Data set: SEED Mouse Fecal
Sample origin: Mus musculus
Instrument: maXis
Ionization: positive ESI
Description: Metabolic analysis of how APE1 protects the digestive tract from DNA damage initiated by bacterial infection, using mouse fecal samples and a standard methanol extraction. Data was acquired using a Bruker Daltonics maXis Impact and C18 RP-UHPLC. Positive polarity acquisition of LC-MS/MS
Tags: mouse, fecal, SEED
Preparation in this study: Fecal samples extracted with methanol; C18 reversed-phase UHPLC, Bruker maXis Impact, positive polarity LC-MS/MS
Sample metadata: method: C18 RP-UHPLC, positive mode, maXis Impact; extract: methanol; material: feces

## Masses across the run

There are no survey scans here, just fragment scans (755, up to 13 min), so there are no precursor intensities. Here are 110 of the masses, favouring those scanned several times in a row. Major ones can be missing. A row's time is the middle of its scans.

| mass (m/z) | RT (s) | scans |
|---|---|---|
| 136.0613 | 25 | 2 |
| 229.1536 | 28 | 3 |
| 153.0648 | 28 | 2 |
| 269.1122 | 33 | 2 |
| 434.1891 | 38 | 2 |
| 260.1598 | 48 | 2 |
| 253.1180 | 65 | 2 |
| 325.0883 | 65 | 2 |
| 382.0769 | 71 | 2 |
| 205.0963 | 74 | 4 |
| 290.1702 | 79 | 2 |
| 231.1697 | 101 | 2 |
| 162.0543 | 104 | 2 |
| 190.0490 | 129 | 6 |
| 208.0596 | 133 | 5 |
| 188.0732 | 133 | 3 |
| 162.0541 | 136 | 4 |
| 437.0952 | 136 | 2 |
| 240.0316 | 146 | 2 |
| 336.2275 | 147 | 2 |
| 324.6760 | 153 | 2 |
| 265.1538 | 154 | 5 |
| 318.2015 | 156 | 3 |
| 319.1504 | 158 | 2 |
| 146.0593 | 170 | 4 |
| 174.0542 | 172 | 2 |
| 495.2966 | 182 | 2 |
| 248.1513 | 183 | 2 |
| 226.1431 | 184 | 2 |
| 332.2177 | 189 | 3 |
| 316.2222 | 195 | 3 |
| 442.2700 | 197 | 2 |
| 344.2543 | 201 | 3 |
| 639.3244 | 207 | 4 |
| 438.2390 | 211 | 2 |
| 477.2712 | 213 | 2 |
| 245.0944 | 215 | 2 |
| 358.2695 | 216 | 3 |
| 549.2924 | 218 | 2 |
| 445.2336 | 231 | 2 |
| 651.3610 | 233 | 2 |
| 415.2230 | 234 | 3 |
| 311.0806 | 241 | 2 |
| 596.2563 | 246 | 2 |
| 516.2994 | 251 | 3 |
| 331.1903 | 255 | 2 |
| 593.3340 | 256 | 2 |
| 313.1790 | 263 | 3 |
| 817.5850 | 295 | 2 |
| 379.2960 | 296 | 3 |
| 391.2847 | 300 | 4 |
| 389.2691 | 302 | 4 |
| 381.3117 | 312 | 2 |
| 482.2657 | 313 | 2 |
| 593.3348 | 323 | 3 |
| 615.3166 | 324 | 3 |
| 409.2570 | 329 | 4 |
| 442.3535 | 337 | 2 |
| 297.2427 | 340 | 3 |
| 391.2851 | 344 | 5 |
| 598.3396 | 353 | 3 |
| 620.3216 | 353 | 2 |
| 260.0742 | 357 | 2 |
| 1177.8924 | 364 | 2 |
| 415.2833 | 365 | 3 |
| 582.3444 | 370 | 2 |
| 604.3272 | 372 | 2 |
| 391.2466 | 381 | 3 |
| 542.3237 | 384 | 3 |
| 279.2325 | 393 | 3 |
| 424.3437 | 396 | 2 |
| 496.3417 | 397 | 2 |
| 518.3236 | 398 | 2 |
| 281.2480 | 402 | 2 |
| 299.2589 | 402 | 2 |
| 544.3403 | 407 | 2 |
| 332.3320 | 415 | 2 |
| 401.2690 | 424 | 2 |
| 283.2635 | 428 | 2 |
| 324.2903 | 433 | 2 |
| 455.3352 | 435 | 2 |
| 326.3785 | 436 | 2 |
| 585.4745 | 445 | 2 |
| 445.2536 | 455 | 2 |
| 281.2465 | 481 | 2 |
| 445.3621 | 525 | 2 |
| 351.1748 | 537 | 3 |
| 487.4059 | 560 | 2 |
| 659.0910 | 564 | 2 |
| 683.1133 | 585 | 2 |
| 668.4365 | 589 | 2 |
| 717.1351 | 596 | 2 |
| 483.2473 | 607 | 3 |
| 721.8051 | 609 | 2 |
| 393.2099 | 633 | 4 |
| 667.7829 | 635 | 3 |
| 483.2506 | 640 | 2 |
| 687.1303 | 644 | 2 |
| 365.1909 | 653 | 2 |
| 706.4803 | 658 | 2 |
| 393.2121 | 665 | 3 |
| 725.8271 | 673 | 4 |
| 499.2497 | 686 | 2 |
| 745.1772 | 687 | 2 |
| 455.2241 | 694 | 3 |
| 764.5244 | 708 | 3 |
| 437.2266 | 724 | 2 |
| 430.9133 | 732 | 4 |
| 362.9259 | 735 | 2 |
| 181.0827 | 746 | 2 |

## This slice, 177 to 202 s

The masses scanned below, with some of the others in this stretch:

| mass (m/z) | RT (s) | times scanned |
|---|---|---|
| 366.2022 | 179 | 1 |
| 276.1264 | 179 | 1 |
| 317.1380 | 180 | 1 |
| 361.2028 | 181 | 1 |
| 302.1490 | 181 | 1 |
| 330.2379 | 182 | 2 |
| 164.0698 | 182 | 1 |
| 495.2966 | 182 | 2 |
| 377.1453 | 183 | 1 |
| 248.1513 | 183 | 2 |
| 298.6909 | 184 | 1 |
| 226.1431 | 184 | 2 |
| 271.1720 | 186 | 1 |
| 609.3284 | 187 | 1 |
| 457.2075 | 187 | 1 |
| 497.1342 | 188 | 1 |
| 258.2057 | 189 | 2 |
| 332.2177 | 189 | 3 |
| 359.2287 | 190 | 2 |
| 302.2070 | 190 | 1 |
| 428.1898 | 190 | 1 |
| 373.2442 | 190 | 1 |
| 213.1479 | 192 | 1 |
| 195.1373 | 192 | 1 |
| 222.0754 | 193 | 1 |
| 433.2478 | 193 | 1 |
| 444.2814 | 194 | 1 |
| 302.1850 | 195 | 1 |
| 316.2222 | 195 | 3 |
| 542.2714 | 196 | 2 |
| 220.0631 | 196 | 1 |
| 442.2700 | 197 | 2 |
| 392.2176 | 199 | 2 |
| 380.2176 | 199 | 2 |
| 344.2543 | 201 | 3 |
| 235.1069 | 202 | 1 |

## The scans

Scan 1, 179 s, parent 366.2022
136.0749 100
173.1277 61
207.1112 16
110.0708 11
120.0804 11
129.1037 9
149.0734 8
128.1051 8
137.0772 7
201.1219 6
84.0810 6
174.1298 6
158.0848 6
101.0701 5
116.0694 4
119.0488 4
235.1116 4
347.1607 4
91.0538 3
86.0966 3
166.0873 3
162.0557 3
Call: Ion C18H28N3O5+, likely [M+H]+ of C18H27N3O5; structure open.
Candidates for C18H27N3O5 [M+H]+, with the chance of each:
- Ala-Tyr-Leu, CC(C)CC(NC(=O)C(Cc1ccc(O)cc1)NC(=O)C(C)N)C(=O)O, p=0.05
- Ala-Tyr-Ile, CCC(C)C(NC(=O)C(Cc1ccc(O)cc1)NC(=O)C(C)N)C(=O)O, p=0.04
- Tyr-Ala-Leu, CC(C)CC(NC(=O)C(C)NC(=O)C(N)Cc1ccc(O)cc1)C(=O)O, p=0.04
- none of these, p=0.87
Peaks:
- 207.1112 C11H15N2O2+
- 201.1219 C9H17N2O3+
- 173.1277 C8H17N2O2+
- 136.0749 C8H10NO+
- 120.0804 C8H10N+
- 110.0708 C5H8N3+
- 101.0701 C4H9N2O+
- 84.0810 C5H10N+

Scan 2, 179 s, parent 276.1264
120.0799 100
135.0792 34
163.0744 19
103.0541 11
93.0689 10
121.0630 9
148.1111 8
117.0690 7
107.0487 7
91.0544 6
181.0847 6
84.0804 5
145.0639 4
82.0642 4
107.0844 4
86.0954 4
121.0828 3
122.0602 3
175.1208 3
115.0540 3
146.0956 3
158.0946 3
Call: Candidate ion formulas, none certain: C12H22NO4S+, score 0.53. Top candidate: [M+H]+ of C12H21NO4S. Assuming C12H22NO4S+: peaks explained: 181.0847 C10H13O3+, 163.0744 C10H11O2+, 148.1111 C10H14N+, 145.0639 C10H9O+, 135.0792 C9H11O+, 120.0799 C8H10N+, 117.0690 C9H9+, 107.0844 C8H11+, 107.0487 C7H7O+, 103.0541 C8H7+, 93.0689 C7H9+, 91.0544 C7H7+, 84.0804 C5H10N+, 82.0642 C5H8N+.

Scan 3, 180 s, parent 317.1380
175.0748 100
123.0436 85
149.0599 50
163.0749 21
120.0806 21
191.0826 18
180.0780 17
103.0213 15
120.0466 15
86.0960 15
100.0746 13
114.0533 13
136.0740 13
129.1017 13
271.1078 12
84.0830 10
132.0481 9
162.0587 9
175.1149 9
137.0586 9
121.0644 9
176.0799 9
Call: Low-mass fragments fit 120.0806 C8H10N+, 86.0960 C5H12N+. Commonly read as 120.0806 (phenylalanine immonium), though other structures fit.

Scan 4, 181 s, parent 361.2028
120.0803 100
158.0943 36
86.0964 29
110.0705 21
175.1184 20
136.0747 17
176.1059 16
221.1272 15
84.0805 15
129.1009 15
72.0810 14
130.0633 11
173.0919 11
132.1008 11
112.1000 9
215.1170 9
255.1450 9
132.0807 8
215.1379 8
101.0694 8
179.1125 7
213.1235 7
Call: Low-mass fragments fit 132.0807 C9H10N+, 120.0803 C8H10N+, 101.0694 C4H9N2O+, 86.0964 C5H12N+, 84.0805 C5H10N+, 72.0810 C4H10N+. Commonly read as 120.0803 (phenylalanine immonium), 86.0964 (leucine or isoleucine immonium), 84.0805 (lysine or pipecolate immonium), though other structures fit.

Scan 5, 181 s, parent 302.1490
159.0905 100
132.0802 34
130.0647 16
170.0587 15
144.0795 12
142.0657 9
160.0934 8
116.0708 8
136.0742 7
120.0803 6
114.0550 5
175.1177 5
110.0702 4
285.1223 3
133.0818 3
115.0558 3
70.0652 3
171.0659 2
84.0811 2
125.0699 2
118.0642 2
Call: [M+H]+ of C16H19N3O3; probably trp-pro, NC(Cc1c[nH]c2ccccc12)C(=O)N1CCCC1C(=O)O or a near isomer. Class: Carboxylic acids and derivatives.
Peaks:
- 170.0587 C11H8NO+
- 159.0905 C10H11N2+
- 144.0795 C10H10N+
- 142.0657 C10H8N+
- 136.0742 C8H10NO+
- 132.0802 C9H10N+
- 130.0647 C9H8N+
- 120.0803 C8H10N+
- 116.0708 C5H10NO2+
- 114.0550 C5H8NO2+
- 110.0702 C5H8N3+

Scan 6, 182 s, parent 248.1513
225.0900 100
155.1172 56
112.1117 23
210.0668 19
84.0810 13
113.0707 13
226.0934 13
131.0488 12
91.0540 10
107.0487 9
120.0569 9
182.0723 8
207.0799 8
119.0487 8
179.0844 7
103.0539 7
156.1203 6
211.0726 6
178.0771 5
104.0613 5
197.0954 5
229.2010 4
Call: Low-mass fragments fit 113.0707 C5H9N2O+, 112.1117 C7H14N+, 84.0810 C5H10N+.

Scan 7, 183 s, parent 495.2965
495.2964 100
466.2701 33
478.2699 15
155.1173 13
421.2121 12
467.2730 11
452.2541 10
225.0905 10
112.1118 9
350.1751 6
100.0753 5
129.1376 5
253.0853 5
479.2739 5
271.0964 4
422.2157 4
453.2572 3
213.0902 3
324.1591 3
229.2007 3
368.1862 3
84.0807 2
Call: Ion C28H39N4O4+, likely [M+H]+ of C28H38N4O4; structure open. Class: Macrolactams.
Candidates for C28H38N4O4 [M+H]+, with the chance of each:
- O=C1CC2NCCCNCCCCN(CCCN1)C(=O)CCc1ccc(O)c(c1)Oc1ccc2cc1 (in silico), p=0.17
- none of these, p=0.83
Peaks:
- 495.2964 C28H39N4O4+ (precursor)
- 478.2699 C28H36N3O4+ (loss of NH3)
- 466.2701 C27H36N3O4+ (loss of CH3N)
- 452.2541 C26H34N3O4+ (loss of C2H5N)
- 421.2121 C25H29N2O4+ (loss of C3H10N2)
- 368.1862 C22H26NO4+
- 350.1751 C22H24NO3+
- 324.1591 C20H22NO3+
- 253.0853 C16H13O3+
- 229.2007 C11H25N4O+
- 225.0905 C15H13O2+
- 213.0902 C14H13O2+
- 155.1173 C8H15N2O+
- 129.1376 C7H17N2+
- 112.1118 C7H14N+
- 100.0753 C5H10NO+
- 84.0807 C5H10N+

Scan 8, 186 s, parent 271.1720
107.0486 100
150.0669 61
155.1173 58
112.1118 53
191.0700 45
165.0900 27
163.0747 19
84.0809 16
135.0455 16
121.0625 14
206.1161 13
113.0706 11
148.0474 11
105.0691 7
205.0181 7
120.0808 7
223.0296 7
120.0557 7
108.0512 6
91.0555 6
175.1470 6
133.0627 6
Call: Low-mass fragments fit 112.1118 C7H14N+, 84.0809 C5H10N+. Commonly read as 84.0809 (lysine or pipecolate immonium), though other structures fit.

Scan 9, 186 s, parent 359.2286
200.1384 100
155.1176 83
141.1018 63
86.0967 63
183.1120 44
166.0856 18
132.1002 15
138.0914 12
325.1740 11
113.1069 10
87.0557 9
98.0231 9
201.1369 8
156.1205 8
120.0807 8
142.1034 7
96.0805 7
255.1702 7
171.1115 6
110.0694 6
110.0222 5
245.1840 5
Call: Ion C16H31N4O5+, likely [M+H]+ of C16H30N4O5; structure open. Class: Polypeptides.
Peaks:
- 255.1702 C13H23N2O3+
- 245.1840 C12H25N2O3+
- 201.1369 C13H17N2+
- 200.1384 C9H18N3O2+
- 183.1120 C9H15N2O2+
- 171.1115 C8H15N2O2+
- 166.0856 C9H12NO2+
- 155.1176 C8H15N2O+
- 141.1018 C7H13N2O+
- 138.0914 C8H12NO+
- 120.0807 C8H10N+
- 113.1069 C6H13N2+
- 98.0231 C4H4NO2+
- 96.0805 C6H10N+
- 87.0557 C3H7N2O+
- 86.0967 C5H12N+

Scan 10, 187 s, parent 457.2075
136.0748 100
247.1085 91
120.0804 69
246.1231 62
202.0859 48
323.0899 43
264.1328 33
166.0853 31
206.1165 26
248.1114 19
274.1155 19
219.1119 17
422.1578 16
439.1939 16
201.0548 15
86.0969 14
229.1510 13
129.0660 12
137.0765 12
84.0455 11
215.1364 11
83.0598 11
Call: [M+H]+ of C23H28N4O6; probably Gln-Tyr-Phe, NC(=O)CCC(N)C(=O)NC(Cc1ccc(O)cc1)C(=O)NC(Cc1ccccc1)C(=O)O or a near isomer. Class: Polypeptides.
Peaks:
- 439.1939 C23H27N4O5+ (loss of H2O)
- 323.0899 C19H15O5+
- 264.1328 C13H18N3O3+
- 247.1085 C13H15N2O3+
- 246.1231 C13H16N3O2+
- 219.1119 C12H15N2O2+
- 206.1165 C12H16NO2+
- 202.0859 C12H12NO2+
- 201.0548 C12H9O3+
- 166.0853 C9H12NO2+
- 136.0748 C8H10NO+
- 129.0660 C5H9N2O2+
- 120.0804 C8H10N+
- 86.0969 C5H12N+
- 84.0455 C4H6NO+
- 83.0598 C4H7N2+

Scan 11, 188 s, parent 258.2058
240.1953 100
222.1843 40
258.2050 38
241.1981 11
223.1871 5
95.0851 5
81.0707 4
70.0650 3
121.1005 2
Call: Ion C14H28NO3+, likely [M+H]+ of C14H27NO3; structure open.
Candidates for C14H27NO3 [M+H]+, with the chance of each:
- CC1NC(CCCCCCCC(=O)O)CCC1O, p=0.21
- none of these, p=0.79
Peaks:
- 258.2050 C14H28NO3+ (precursor)
- 240.1953 C14H26NO2+ (loss of H2O)
- 222.1843 C14H24NO+ (loss of 2 H2O)
- 95.0851 C7H11+

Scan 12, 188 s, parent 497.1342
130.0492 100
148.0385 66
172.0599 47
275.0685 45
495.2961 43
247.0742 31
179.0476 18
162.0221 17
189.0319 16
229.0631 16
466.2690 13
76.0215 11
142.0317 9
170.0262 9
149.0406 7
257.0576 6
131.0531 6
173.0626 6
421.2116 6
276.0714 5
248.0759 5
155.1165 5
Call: Ion C20H25N4O9S+, likely [M+H]+ of C20H24N4O9S; structure open. Class: Carboxylic acids and derivatives.
Candidates for C20H24N4O9S [M+H]+, with the chance of each:
- CC(=O)NC(CCC(=O)NC(CSC(=O)c1ccccc1NC=O)C(=O)NCC(=O)O)C(=O)O (in silico), p=0.10
- none of these, p=0.90
Peaks:
- 172.0599 C7H10NO4+
- 170.0262 C7H8NO2S+
- 162.0221 C5H8NO3S+
- 155.1165 C8H15N2O+
- 148.0385 C8H6NO2+
- 142.0317 C6H8NOS+
- 130.0492 C5H8NO3+
- 76.0215 C2H6NS+

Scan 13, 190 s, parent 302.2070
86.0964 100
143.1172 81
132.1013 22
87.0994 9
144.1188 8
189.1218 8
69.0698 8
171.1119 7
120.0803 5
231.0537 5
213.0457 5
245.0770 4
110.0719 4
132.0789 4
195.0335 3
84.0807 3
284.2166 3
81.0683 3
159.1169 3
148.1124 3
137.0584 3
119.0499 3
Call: Ion C14H28N3O4+, likely [M+H]+ of C14H27N3O4; structure open.
Candidates for C14H27N3O4 [M+H]+, with the chance of each:
- Gly-Ile-Ile, CCC(C)C(NC(=O)C(NC(=O)CN)C(C)CC)C(=O)O, p=0.17
- Gly-Leu-Ile, CCC(C)C(NC(=O)C(CC(C)C)NC(=O)CN)C(=O)O, p=0.05
- Gly-Ile-Leu, CCC(C)C(NC(=O)CN)C(=O)NC(CC(C)C)C(=O)O, p=0.04
- none of these, p=0.74
Peaks:
- 189.1218 C8H17N2O3+
- 171.1119 C8H15N2O2+
- 143.1172 C7H15N2O+
- 132.1013 C6H14NO2+
- 120.0803 C8H10N+
- 110.0719 C5H8N3+
- 86.0964 C5H12N+
- 69.0698 C5H9+

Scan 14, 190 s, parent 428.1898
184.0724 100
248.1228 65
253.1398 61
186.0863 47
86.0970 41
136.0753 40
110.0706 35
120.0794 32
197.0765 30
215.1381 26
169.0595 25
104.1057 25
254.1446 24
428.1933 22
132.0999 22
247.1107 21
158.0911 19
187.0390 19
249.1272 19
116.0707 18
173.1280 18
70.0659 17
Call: Low-mass fragments fit 116.0707 C5H10NO2+, 104.1057 C5H14NO+, 86.0970 C5H12N+, 70.0659 C4H8N+. Commonly read as 104.1057 (choline), 70.0659 (proline immonium), though other structures fit.

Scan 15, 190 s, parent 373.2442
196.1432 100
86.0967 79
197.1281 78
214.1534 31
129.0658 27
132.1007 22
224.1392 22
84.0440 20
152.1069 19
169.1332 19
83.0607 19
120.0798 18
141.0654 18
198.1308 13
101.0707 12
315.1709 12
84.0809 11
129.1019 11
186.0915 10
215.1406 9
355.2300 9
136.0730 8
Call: Ion C17H33N4O5+, likely [M+H]+ of C17H32N4O5; structure open.
Candidates for C17H32N4O5 [M+H]+, with the chance of each:
- Gln-Ile-Leu, CCC(C)C(NC(=O)C(N)CCC(N)=O)C(=O)NC(CC(C)C)C(=O)O, p=0.13
- Gln-Leu-Leu, CC(C)CC(NC(=O)C(CC(C)C)NC(=O)C(N)CCC(N)=O)C(=O)O, p=0.12
- Gln-Leu-Ile, CCC(C)C(NC(=O)C(CC(C)C)NC(=O)C(N)CCC(N)=O)C(=O)O, p=0.08
- Gln-Ile-Ile, CCC(C)C(NC(=O)C(NC(=O)C(N)CCC(N)=O)C(C)CC)C(=O)O, p=0.06
- none of these, p=0.61
Peaks:
- 355.2300 C17H31N4O4+ (loss of H2O)
- 224.1392 C11H18N3O2+
- 215.1406 C15H19O+
- 214.1534 C10H20N3O2+
- 197.1281 C10H17N2O2+
- 196.1432 C10H18N3O+
- 186.0915 C12H12NO+
- 169.1332 C9H17N2O+
- 152.1069 C9H14NO+
- 141.0654 C6H9N2O2+
- 132.1007 C6H14NO2+
- 129.1019 C6H13N2O+
- 129.0658 C5H9N2O2+
- 120.0798 C8H10N+
- 101.0707 C4H9N2O+
- 86.0967 C5H12N+
- 84.0809 C5H10N+
- 84.0440 C4H6NO+
- 83.0607 C4H7N2+

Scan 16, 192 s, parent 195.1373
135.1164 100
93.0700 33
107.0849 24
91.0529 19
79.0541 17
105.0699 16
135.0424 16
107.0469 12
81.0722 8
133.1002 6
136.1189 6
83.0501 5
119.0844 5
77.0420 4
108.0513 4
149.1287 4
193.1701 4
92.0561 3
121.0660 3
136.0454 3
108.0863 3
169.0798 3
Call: Composition C12H19O2+; not identified further.
Peaks:
- 135.1164 C10H15+ (loss of C2H4O2)
- 133.1002 C10H13+ (loss of C2H6O2)
- 119.0844 C9H11+ (loss of C3H8O2)
- 107.0849 C8H11+ (loss of C4H8O2)
- 105.0699 C8H9+ (loss of C4H10O2)
- 93.0700 C7H9+
- 91.0529 C7H7+
- 83.0501 C5H7O+
- 79.0541 C6H7+

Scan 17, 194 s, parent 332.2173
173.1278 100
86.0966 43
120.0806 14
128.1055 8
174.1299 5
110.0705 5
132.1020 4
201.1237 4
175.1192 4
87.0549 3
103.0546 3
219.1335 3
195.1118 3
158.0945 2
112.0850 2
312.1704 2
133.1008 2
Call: Ion C15H30N3O5+, likely [M+H]+ of C15H29N3O5; structure open. Class: Carboxylic acids and derivatives.
Candidates for C15H29N3O5 [M+H]+, with the chance of each:
- Ser-Ile-Ile, CCC(C)C(NC(=O)C(NC(=O)C(N)CO)C(C)CC)C(=O)O, p=0.16
- Ser-Ile-Leu, CCC(C)C(NC(=O)C(N)CO)C(=O)NC(CC(C)C)C(=O)O, p=0.10
- Ser-Leu-Leu, CC(C)CC(NC(=O)C(CC(C)C)NC(=O)C(N)CO)C(=O)O, p=0.04
- Ser-Leu-Ile, CCC(C)C(NC(=O)C(CC(C)C)NC(=O)C(N)CO)C(=O)O, p=0.04
- none of these, p=0.66
Peaks:
- 173.1278 C8H17N2O2+
- 132.1020 C6H14NO2+
- 128.1055 C7H14NO+
- 120.0806 C8H10N+
- 110.0705 C5H8N3+
- 86.0966 C5H12N+

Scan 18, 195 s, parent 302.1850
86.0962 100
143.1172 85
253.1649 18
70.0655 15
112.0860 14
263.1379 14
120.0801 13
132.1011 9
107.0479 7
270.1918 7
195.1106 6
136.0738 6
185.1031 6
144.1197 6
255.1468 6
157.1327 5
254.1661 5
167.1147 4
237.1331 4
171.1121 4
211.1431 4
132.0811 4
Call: Low-mass fragments fit 86.0962 C5H12N+, 70.0655 C4H8N+. Commonly read as 86.0962 (leucine or isoleucine immonium), 70.0655 (proline immonium), though other structures fit.

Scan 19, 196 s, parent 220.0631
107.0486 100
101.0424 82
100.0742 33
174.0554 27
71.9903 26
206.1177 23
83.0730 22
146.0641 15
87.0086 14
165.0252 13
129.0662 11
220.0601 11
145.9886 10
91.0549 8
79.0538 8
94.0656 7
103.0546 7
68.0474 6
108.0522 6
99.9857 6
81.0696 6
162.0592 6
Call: Ion C8H14NO4S+, likely [M+H]+ of C8H13NO4S; structure open.
Peaks:
- 162.0592 C6H12NO2S+ (loss of C2H2O2)
- 146.0641 C6H12NOS+ (loss of C2H2O3)
- 107.0486 C7H7O+
- 103.0546 C8H7+
- 101.0424 C5H9S+
- 100.0742 C5H10NO+
- 99.9857 C3H2NOS+
- 94.0656 C6H8N+
- 91.0549 C7H7+
- 87.0086 C3H3O3+
- 81.0696 C6H9+
- 79.0538 C6H7+
- 71.9903 C2H2NS+

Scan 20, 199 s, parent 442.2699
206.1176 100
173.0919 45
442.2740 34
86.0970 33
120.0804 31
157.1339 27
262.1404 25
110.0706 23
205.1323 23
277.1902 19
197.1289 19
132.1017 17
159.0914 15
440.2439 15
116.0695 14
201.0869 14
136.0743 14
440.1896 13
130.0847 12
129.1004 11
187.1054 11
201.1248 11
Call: Ion C25H36N3O4+, likely [M+H]+ of C25H35N3O4; structure open. Class: Phenols. This scan alone may not settle the call.
Candidates for C25H35N3O4 [M+H]+, with the chance of each:
- NCCCCN(CCCNC(=O)CCc1ccc(O)cc1)C(=O)CCc1ccc(O)cc1 (in silico), p=0.15
- O=C(CCc1ccc(O)cc1)NCCCCNCCCNC(=O)CCc1ccc(O)cc1 (in silico), p=0.05
- none of these, p=0.80
Peaks:
- 442.2740 C25H36N3O4+ (precursor)
- 277.1902 C16H25N2O2+
- 206.1176 C12H16NO2+
- 205.1323 C12H17N2O+
- 201.0869 C8H13N2O4+
- 197.1289 C10H17N2O2+
- 173.0919 C7H13N2O3+
- 159.0914 C10H11N2+
- 157.1339 C8H17N2O+
- 136.0743 C8H10NO+
- 132.1017 C6H14NO2+
- 130.0847 C6H12NO2+
- 120.0804 C8H10N+
- 116.0695 C5H10NO2+
- 110.0706 C5H8N3+
- 86.0970 C5H12N+

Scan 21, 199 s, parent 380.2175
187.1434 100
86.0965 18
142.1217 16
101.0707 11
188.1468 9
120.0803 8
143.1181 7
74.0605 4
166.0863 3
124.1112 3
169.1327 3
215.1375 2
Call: Ion C19H30N3O5+, likely [M+H]+ of C19H29N3O5; structure open. Class: Polypeptides.
Candidates for C19H29N3O5 [M+H]+, with the chance of each:
- Thr-Ile-Phe, CCC(C)C(NC(=O)C(N)C(C)O)C(=O)NC(Cc1ccccc1)C(=O)O, p=0.44
- Thr-Leu-Phe, CC(C)CC(NC(=O)C(N)C(C)O)C(=O)NC(Cc1ccccc1)C(=O)O, p=0.07
- none of these, p=0.49
Peaks:
- 187.1434 C9H19N2O2+
- 143.1181 C7H15N2O+
- 142.1217 C8H16NO+
- 120.0803 C8H10N+
- 101.0707 C4H9N2O+
- 86.0965 C5H12N+

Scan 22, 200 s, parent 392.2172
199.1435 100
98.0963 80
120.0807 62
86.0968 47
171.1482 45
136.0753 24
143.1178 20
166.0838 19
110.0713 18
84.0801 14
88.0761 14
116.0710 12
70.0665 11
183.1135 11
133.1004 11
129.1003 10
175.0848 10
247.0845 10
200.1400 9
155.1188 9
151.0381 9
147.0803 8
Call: Low-mass fragments fit 155.1188 C8H15N2O+, 120.0807 C8H10N+, 116.0710 C5H10NO2+, 98.0963 C6H12N+, 88.0761 C4H10NO+, 86.0968 C5H12N+, 84.0801 C5H10N+. Commonly read as 120.0807 (phenylalanine immonium), 86.0968 (leucine or isoleucine immonium), though other structures fit. Candidate ion formulas, none certain: C20H30N3O5+, score 0.12.

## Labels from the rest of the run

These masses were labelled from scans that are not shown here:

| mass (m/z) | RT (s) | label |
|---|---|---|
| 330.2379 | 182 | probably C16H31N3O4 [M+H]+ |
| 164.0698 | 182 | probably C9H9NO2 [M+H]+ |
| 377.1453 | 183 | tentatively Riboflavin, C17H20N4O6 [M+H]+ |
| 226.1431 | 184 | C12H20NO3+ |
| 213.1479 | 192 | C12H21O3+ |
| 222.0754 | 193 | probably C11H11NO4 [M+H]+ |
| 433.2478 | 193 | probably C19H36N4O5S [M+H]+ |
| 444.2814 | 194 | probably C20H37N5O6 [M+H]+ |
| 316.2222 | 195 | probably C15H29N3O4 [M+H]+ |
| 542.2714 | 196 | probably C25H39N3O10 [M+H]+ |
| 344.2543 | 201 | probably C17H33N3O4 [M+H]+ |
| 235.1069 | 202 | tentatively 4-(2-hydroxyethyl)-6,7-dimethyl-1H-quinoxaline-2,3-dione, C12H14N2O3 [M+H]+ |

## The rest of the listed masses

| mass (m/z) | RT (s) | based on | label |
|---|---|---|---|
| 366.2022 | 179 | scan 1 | probably C18H27N3O5 [M+H]+ |
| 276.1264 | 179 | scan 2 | unassigned |
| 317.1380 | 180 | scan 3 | unassigned |
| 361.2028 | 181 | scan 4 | unassigned |
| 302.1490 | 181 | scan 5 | likely trp-pro or an isomer, C16H19N3O3 [M+H]+ |
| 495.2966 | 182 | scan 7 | probably C28H38N4O4 [M+H]+ |
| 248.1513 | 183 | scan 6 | unassigned |
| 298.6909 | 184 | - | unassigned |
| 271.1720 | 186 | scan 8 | unassigned |
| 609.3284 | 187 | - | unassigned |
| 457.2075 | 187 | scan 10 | likely Gln-Tyr-Phe or an isomer, C23H28N4O6 [M+H]+ |
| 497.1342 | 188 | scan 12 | probably C20H24N4O9S [M+H]+ |
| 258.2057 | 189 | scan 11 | probably C14H27NO3 [M+H]+ |
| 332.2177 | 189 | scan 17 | probably C15H29N3O5 [M+H]+ |
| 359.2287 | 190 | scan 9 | probably C16H30N4O5 [M+H]+ |
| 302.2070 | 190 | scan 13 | probably C14H27N3O4 [M+H]+ |
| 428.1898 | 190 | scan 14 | unassigned |
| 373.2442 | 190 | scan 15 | probably C17H32N4O5 [M+H]+ |
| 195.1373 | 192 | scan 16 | C12H19O2+ |
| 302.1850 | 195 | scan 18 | unassigned |
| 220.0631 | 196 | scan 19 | probably C8H13NO4S [M+H]+ |
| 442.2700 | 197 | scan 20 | probably C25H35N3O4 [M+H]+ |
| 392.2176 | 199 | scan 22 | unassigned |
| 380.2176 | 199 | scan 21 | probably C19H29N3O5 [M+H]+ |